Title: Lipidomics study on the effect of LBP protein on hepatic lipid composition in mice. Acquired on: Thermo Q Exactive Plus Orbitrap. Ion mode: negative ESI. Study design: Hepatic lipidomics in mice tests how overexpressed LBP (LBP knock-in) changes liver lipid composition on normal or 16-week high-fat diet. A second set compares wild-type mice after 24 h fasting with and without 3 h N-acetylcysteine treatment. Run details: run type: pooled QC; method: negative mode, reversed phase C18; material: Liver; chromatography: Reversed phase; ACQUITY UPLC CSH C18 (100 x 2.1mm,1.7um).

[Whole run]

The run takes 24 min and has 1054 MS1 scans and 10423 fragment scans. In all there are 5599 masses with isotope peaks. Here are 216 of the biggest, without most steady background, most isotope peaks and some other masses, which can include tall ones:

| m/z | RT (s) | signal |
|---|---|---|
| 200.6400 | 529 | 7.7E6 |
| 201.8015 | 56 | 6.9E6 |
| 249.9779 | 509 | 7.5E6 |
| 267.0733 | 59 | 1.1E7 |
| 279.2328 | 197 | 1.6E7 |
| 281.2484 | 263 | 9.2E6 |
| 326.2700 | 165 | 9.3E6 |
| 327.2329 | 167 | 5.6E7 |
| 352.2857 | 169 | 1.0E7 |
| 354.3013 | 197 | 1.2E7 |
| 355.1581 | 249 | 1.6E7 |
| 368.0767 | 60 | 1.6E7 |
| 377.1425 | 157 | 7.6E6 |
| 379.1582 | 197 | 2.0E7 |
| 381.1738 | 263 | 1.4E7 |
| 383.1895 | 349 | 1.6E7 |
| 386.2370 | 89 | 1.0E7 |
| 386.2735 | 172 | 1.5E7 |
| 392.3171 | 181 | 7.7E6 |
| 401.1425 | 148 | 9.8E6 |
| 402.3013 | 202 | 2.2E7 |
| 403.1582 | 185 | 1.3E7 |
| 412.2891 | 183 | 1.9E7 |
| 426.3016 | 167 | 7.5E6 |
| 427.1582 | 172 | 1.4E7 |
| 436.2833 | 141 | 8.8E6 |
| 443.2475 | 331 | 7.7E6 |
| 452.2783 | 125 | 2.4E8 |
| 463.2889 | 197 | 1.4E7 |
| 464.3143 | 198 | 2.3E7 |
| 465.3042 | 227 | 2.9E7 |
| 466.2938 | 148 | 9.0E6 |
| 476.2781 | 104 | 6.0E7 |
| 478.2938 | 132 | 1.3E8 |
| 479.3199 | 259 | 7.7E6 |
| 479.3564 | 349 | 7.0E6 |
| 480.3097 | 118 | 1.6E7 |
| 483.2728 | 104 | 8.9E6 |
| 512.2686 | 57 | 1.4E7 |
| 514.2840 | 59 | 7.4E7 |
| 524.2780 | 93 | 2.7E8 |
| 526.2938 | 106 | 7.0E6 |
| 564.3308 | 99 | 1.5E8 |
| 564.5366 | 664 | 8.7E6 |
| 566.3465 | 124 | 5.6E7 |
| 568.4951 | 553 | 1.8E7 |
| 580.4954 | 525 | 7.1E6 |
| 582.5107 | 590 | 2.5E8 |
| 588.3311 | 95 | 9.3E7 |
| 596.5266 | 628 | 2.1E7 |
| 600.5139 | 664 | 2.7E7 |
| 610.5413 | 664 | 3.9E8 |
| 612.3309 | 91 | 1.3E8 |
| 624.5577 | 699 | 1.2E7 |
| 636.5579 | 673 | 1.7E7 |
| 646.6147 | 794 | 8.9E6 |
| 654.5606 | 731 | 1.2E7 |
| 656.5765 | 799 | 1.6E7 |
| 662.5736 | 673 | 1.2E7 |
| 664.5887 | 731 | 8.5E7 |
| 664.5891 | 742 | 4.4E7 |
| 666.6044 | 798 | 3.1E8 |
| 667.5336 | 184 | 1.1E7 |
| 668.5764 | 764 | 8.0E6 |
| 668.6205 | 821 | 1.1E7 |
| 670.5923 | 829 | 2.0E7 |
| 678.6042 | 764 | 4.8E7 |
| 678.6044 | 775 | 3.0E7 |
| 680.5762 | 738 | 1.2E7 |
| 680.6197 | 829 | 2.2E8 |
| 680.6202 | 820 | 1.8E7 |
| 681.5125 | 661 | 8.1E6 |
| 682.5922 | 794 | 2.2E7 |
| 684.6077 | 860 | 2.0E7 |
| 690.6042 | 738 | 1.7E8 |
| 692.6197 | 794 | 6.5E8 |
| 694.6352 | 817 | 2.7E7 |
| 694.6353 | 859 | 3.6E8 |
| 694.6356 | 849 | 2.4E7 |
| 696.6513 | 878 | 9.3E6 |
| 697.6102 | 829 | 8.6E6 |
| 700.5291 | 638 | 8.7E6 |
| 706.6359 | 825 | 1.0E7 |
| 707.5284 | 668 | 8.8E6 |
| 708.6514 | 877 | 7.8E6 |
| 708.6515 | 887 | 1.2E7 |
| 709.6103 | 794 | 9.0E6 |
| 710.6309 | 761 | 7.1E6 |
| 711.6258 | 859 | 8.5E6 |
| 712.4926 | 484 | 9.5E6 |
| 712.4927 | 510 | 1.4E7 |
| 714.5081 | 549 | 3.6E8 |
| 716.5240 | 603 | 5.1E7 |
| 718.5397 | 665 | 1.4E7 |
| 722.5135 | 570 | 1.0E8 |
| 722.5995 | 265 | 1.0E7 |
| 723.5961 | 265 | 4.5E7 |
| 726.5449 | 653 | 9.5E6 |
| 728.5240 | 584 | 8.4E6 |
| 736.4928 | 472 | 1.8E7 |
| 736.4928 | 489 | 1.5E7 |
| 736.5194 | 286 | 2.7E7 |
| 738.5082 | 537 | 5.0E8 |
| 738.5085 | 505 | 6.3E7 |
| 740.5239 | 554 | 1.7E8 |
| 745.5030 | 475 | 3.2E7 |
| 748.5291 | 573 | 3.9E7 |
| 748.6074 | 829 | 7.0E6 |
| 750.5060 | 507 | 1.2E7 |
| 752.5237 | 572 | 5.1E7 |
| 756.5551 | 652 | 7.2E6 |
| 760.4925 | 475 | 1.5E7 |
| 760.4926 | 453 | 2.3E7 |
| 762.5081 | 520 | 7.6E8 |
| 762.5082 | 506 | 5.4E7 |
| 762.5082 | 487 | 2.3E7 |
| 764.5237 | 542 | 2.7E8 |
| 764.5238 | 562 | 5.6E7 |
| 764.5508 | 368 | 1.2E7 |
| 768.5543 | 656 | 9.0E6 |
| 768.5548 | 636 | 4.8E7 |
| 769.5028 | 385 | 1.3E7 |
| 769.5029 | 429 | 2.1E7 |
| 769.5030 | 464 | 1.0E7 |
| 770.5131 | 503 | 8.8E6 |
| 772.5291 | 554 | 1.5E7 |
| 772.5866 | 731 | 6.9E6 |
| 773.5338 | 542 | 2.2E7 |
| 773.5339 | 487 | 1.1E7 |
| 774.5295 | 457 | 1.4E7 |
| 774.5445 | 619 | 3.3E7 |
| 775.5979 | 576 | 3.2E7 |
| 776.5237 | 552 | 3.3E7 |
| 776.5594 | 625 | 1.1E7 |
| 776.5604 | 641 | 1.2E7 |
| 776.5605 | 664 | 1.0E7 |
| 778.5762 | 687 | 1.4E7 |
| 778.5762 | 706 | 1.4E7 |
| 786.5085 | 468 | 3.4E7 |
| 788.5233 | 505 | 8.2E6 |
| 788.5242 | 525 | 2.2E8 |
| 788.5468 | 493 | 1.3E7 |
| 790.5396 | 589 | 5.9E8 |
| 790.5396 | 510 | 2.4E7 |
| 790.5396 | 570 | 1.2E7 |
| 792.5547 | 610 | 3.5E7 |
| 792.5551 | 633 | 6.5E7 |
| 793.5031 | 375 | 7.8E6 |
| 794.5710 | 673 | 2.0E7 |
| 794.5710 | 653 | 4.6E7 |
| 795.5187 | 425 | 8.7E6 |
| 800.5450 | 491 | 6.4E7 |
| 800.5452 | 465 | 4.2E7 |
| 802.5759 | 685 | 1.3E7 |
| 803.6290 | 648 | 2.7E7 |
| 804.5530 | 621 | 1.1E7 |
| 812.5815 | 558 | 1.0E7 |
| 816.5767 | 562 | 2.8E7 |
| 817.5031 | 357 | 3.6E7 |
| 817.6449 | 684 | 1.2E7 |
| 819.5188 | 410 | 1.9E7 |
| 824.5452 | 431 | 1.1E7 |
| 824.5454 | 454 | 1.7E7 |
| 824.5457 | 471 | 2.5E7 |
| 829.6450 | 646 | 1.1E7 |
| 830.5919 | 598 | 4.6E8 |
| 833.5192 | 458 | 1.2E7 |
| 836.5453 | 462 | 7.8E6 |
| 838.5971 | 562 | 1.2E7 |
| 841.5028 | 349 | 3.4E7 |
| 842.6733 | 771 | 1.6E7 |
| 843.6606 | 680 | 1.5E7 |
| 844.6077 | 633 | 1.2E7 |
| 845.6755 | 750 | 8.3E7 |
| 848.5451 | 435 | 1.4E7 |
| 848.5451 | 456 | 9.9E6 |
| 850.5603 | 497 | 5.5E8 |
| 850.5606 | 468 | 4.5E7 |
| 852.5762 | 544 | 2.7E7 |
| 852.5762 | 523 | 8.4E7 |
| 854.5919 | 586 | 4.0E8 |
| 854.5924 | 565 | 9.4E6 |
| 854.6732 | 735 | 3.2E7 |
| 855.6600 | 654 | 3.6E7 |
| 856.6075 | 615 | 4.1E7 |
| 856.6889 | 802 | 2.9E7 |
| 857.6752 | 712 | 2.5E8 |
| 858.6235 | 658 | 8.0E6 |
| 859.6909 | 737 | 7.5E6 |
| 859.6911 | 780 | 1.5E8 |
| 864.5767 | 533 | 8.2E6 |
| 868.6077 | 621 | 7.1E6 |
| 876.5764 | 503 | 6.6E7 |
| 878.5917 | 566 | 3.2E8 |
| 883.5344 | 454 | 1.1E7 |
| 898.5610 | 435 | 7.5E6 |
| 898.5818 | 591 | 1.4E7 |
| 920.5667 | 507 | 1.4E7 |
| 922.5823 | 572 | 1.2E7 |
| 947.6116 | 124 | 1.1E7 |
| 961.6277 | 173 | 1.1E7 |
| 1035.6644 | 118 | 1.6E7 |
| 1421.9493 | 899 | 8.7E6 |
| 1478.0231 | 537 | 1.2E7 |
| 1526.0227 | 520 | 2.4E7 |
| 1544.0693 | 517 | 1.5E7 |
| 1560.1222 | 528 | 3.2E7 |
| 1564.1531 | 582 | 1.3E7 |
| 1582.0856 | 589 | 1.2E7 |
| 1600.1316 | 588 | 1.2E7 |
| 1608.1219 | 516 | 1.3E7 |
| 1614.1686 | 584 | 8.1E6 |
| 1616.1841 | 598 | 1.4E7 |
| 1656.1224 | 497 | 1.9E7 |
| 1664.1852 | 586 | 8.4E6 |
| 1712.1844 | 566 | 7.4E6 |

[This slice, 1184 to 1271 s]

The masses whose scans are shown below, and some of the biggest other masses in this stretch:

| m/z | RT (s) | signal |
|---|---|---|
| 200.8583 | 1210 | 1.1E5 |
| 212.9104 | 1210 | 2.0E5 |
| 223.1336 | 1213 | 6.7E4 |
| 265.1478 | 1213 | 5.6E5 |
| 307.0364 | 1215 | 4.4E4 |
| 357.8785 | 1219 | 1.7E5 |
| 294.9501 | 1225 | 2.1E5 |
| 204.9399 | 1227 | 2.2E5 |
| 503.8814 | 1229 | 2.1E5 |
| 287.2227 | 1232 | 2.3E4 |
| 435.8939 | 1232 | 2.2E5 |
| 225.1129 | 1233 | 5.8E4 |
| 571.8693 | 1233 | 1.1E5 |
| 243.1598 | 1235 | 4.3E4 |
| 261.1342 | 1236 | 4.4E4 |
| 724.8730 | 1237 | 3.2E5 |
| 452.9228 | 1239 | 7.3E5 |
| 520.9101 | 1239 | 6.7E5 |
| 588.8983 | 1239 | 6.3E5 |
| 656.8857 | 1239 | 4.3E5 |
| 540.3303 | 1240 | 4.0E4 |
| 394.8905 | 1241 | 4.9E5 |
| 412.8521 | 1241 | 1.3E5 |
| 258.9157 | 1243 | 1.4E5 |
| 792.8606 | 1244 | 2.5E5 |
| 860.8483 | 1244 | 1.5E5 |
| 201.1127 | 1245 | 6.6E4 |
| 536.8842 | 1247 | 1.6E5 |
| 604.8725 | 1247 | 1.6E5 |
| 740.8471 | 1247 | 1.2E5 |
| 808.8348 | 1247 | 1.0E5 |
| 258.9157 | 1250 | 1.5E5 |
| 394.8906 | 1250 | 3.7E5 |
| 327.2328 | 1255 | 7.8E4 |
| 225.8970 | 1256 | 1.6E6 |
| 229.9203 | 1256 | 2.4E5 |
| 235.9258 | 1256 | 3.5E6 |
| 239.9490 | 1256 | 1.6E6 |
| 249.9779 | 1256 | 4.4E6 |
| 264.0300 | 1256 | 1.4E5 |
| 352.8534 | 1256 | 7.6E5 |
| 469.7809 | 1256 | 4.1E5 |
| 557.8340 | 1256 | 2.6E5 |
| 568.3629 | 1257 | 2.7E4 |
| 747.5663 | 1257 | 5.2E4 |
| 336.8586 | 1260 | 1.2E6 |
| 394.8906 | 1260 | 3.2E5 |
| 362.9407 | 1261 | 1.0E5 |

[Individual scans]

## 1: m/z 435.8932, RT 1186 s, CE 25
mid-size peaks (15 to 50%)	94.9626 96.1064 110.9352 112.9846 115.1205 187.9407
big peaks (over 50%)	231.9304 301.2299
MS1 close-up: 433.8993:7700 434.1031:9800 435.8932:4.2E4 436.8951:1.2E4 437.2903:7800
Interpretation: Likely inorganic or metal-containing ion.

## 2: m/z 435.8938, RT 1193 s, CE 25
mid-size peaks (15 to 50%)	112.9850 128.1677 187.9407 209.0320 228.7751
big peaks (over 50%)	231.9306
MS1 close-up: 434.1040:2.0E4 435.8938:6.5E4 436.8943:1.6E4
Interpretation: Likely inorganic or metal-containing ion.

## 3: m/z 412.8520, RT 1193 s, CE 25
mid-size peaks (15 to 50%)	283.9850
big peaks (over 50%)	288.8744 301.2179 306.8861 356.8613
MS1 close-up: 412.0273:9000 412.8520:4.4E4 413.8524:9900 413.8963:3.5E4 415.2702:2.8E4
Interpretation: Likely inorganic or metal-containing ion.

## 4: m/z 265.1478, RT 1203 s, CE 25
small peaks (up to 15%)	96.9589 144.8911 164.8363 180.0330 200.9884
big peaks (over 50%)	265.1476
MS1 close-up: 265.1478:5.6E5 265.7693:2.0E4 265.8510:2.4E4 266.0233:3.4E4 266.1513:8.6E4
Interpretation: Ion formula probably C12H25O4S-.

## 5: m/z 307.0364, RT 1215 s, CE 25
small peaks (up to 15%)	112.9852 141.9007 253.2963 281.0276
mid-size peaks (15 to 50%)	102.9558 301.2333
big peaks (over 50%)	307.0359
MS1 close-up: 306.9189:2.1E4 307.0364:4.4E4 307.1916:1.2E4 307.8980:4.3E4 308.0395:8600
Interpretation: Likely inorganic or metal-containing ion. A better scan would help confirm this.

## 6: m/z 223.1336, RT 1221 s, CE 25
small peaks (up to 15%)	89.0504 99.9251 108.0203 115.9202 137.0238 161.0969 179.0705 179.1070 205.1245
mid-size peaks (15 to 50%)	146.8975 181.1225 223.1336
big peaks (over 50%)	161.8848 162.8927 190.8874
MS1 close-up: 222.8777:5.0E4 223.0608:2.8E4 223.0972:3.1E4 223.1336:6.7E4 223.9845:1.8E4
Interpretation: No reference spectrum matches. No confident formula. The spectrum may be mixed.

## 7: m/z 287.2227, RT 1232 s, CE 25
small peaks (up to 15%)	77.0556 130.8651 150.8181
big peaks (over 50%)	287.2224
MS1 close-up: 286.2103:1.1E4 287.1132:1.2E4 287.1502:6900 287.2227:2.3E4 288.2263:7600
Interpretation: Ion formula probably C16H31O4-.

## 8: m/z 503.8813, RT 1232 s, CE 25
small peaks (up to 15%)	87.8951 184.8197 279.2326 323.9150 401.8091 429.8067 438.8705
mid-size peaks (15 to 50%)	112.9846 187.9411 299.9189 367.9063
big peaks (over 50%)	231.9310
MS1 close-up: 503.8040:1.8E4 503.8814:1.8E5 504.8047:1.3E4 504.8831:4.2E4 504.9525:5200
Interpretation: Likely inorganic or metal-containing ion.

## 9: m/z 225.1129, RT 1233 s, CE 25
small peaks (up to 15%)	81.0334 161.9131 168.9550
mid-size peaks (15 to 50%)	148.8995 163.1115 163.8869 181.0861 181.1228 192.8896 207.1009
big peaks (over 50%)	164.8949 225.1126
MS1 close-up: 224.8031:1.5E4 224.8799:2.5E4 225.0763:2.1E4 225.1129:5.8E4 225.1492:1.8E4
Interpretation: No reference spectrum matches. No confident formula. Precursor loses CO2 to 181.1228. The spectrum may be mixed.

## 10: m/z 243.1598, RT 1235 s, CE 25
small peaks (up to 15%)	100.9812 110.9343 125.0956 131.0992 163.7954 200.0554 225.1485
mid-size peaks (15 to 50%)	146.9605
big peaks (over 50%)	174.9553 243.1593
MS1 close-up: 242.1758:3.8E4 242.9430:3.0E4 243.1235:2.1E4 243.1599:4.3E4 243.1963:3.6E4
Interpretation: Ion formula probably C13H23O4-. The spectrum may be mixed.

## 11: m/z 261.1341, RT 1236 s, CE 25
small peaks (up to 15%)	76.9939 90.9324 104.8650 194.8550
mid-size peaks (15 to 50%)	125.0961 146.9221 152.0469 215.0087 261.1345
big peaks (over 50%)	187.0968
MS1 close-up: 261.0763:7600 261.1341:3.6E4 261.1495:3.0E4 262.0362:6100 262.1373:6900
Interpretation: Ion formula probably C12H21O6-. The spectrum may be mixed.
Assigned peaks: 125.0961 C8H13O- | 187.0968 C9H15O4- loss of C3H6O2 | 261.1345 C12H21O6- (precursor)

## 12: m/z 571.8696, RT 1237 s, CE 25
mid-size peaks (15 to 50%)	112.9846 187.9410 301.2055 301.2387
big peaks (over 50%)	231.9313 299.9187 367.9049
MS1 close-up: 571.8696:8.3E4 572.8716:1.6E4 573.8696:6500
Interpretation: Likely inorganic or metal-containing ion.

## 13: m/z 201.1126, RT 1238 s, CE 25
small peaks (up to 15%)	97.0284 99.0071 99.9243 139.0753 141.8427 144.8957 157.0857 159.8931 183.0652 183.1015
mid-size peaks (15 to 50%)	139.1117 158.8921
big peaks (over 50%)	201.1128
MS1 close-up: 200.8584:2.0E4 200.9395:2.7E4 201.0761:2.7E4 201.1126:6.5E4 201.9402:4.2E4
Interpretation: Ion formula probably C10H17O4-. A better scan would help confirm this. The spectrum may be mixed.

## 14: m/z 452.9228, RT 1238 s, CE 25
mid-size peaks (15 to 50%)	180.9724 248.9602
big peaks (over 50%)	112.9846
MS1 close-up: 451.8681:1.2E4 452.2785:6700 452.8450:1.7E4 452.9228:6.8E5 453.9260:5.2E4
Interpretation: Likely inorganic or metal-containing ion.

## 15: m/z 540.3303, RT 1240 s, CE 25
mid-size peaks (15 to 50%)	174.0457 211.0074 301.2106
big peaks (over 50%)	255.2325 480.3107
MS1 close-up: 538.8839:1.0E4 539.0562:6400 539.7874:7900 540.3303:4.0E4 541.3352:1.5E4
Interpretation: [M+HCOO]- of LPC 16:0, C24H50NO7P (rule-based lipid annotation).
Assigned peaks: 255.2325 C16H31O2-

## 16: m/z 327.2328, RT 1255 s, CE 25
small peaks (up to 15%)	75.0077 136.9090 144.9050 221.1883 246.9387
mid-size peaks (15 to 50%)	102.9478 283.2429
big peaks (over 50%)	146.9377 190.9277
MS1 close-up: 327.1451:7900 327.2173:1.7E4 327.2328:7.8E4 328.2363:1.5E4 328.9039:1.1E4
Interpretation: Ion formula probably C22H31O2-. A better scan would help confirm this. Some main peaks are unassigned, so the spectrum may be mixed.

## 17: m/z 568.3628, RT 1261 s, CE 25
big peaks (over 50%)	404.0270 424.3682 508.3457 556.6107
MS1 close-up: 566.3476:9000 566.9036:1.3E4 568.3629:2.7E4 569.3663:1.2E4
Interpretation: Composition C27H55NO9P-; not identified further.

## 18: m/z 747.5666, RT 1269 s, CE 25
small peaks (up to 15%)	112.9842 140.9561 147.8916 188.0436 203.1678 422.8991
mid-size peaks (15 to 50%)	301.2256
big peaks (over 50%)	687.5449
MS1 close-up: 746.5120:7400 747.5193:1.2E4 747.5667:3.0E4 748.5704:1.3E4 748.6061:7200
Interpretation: Likely the lipid PE-Cer 36:1;O2 (C38H77N2O6P, [M+CH3COO]-).
Assigned peaks: 188.0436 C6H8N2O5-• | 687.5449 C38H76N2O6P- loss of C2H4O2

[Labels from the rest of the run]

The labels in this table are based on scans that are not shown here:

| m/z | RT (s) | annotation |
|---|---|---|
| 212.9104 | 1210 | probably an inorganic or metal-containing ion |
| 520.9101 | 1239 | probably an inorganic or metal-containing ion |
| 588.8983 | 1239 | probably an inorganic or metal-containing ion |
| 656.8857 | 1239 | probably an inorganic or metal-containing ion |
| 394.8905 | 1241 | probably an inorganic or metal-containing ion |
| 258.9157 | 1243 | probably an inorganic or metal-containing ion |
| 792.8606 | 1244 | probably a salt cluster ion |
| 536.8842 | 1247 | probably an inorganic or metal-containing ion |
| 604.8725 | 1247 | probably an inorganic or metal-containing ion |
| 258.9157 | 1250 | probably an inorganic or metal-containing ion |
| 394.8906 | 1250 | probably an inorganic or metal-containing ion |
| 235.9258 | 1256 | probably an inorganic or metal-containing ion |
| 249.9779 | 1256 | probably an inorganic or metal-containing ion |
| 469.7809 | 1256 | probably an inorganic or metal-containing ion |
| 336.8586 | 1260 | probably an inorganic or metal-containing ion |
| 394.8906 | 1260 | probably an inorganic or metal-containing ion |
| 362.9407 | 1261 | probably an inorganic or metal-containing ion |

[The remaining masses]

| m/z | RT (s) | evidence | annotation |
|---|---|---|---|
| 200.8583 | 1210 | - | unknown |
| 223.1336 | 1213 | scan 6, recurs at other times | unknown (perhaps background, or a peak's tail) |
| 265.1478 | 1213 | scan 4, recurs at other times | tentatively C12H25O4S- (perhaps background, or a peak's tail) |
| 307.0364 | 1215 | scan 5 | probably an inorganic or metal-containing ion |
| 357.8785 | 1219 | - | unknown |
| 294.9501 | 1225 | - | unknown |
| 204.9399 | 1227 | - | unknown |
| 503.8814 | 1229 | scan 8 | probably an inorganic or metal-containing ion |
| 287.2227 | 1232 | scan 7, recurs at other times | tentatively C16H31O4- (perhaps background, or a peak's tail) |
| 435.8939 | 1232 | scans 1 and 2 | probably an inorganic or metal-containing ion |
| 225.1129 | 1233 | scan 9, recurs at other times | unknown (perhaps background, or a peak's tail) |
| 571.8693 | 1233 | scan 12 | probably an inorganic or metal-containing ion |
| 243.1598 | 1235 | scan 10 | tentatively C13H23O4- (the spectrum may be mixed) |
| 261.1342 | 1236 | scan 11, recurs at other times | tentatively C12H21O6- (the spectrum may be mixed) (perhaps background, or a peak's tail) |
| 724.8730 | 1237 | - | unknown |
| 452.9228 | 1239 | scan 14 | probably an inorganic or metal-containing ion |
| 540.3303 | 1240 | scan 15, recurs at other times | LPC 16:0, C24H50NO7P [M+HCOO]- (perhaps background, or a peak's tail) |
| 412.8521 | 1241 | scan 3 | probably an inorganic or metal-containing ion |
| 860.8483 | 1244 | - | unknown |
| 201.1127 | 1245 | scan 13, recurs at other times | tentatively C10H17O4- (the spectrum may be mixed) (perhaps background, or a peak's tail) |
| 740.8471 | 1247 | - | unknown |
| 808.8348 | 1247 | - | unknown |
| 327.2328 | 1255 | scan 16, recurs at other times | tentatively C22H31O2- (the spectrum may be mixed) (perhaps background, or a peak's tail) |
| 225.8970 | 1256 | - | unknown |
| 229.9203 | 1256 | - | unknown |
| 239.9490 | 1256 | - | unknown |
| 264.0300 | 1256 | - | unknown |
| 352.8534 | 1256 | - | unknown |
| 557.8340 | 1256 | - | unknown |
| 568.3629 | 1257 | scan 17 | probably C27H55NO9P- |
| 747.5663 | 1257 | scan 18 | likely PE-Cer 36:1;O2, C38H77N2O6P [M+CH3COO]- |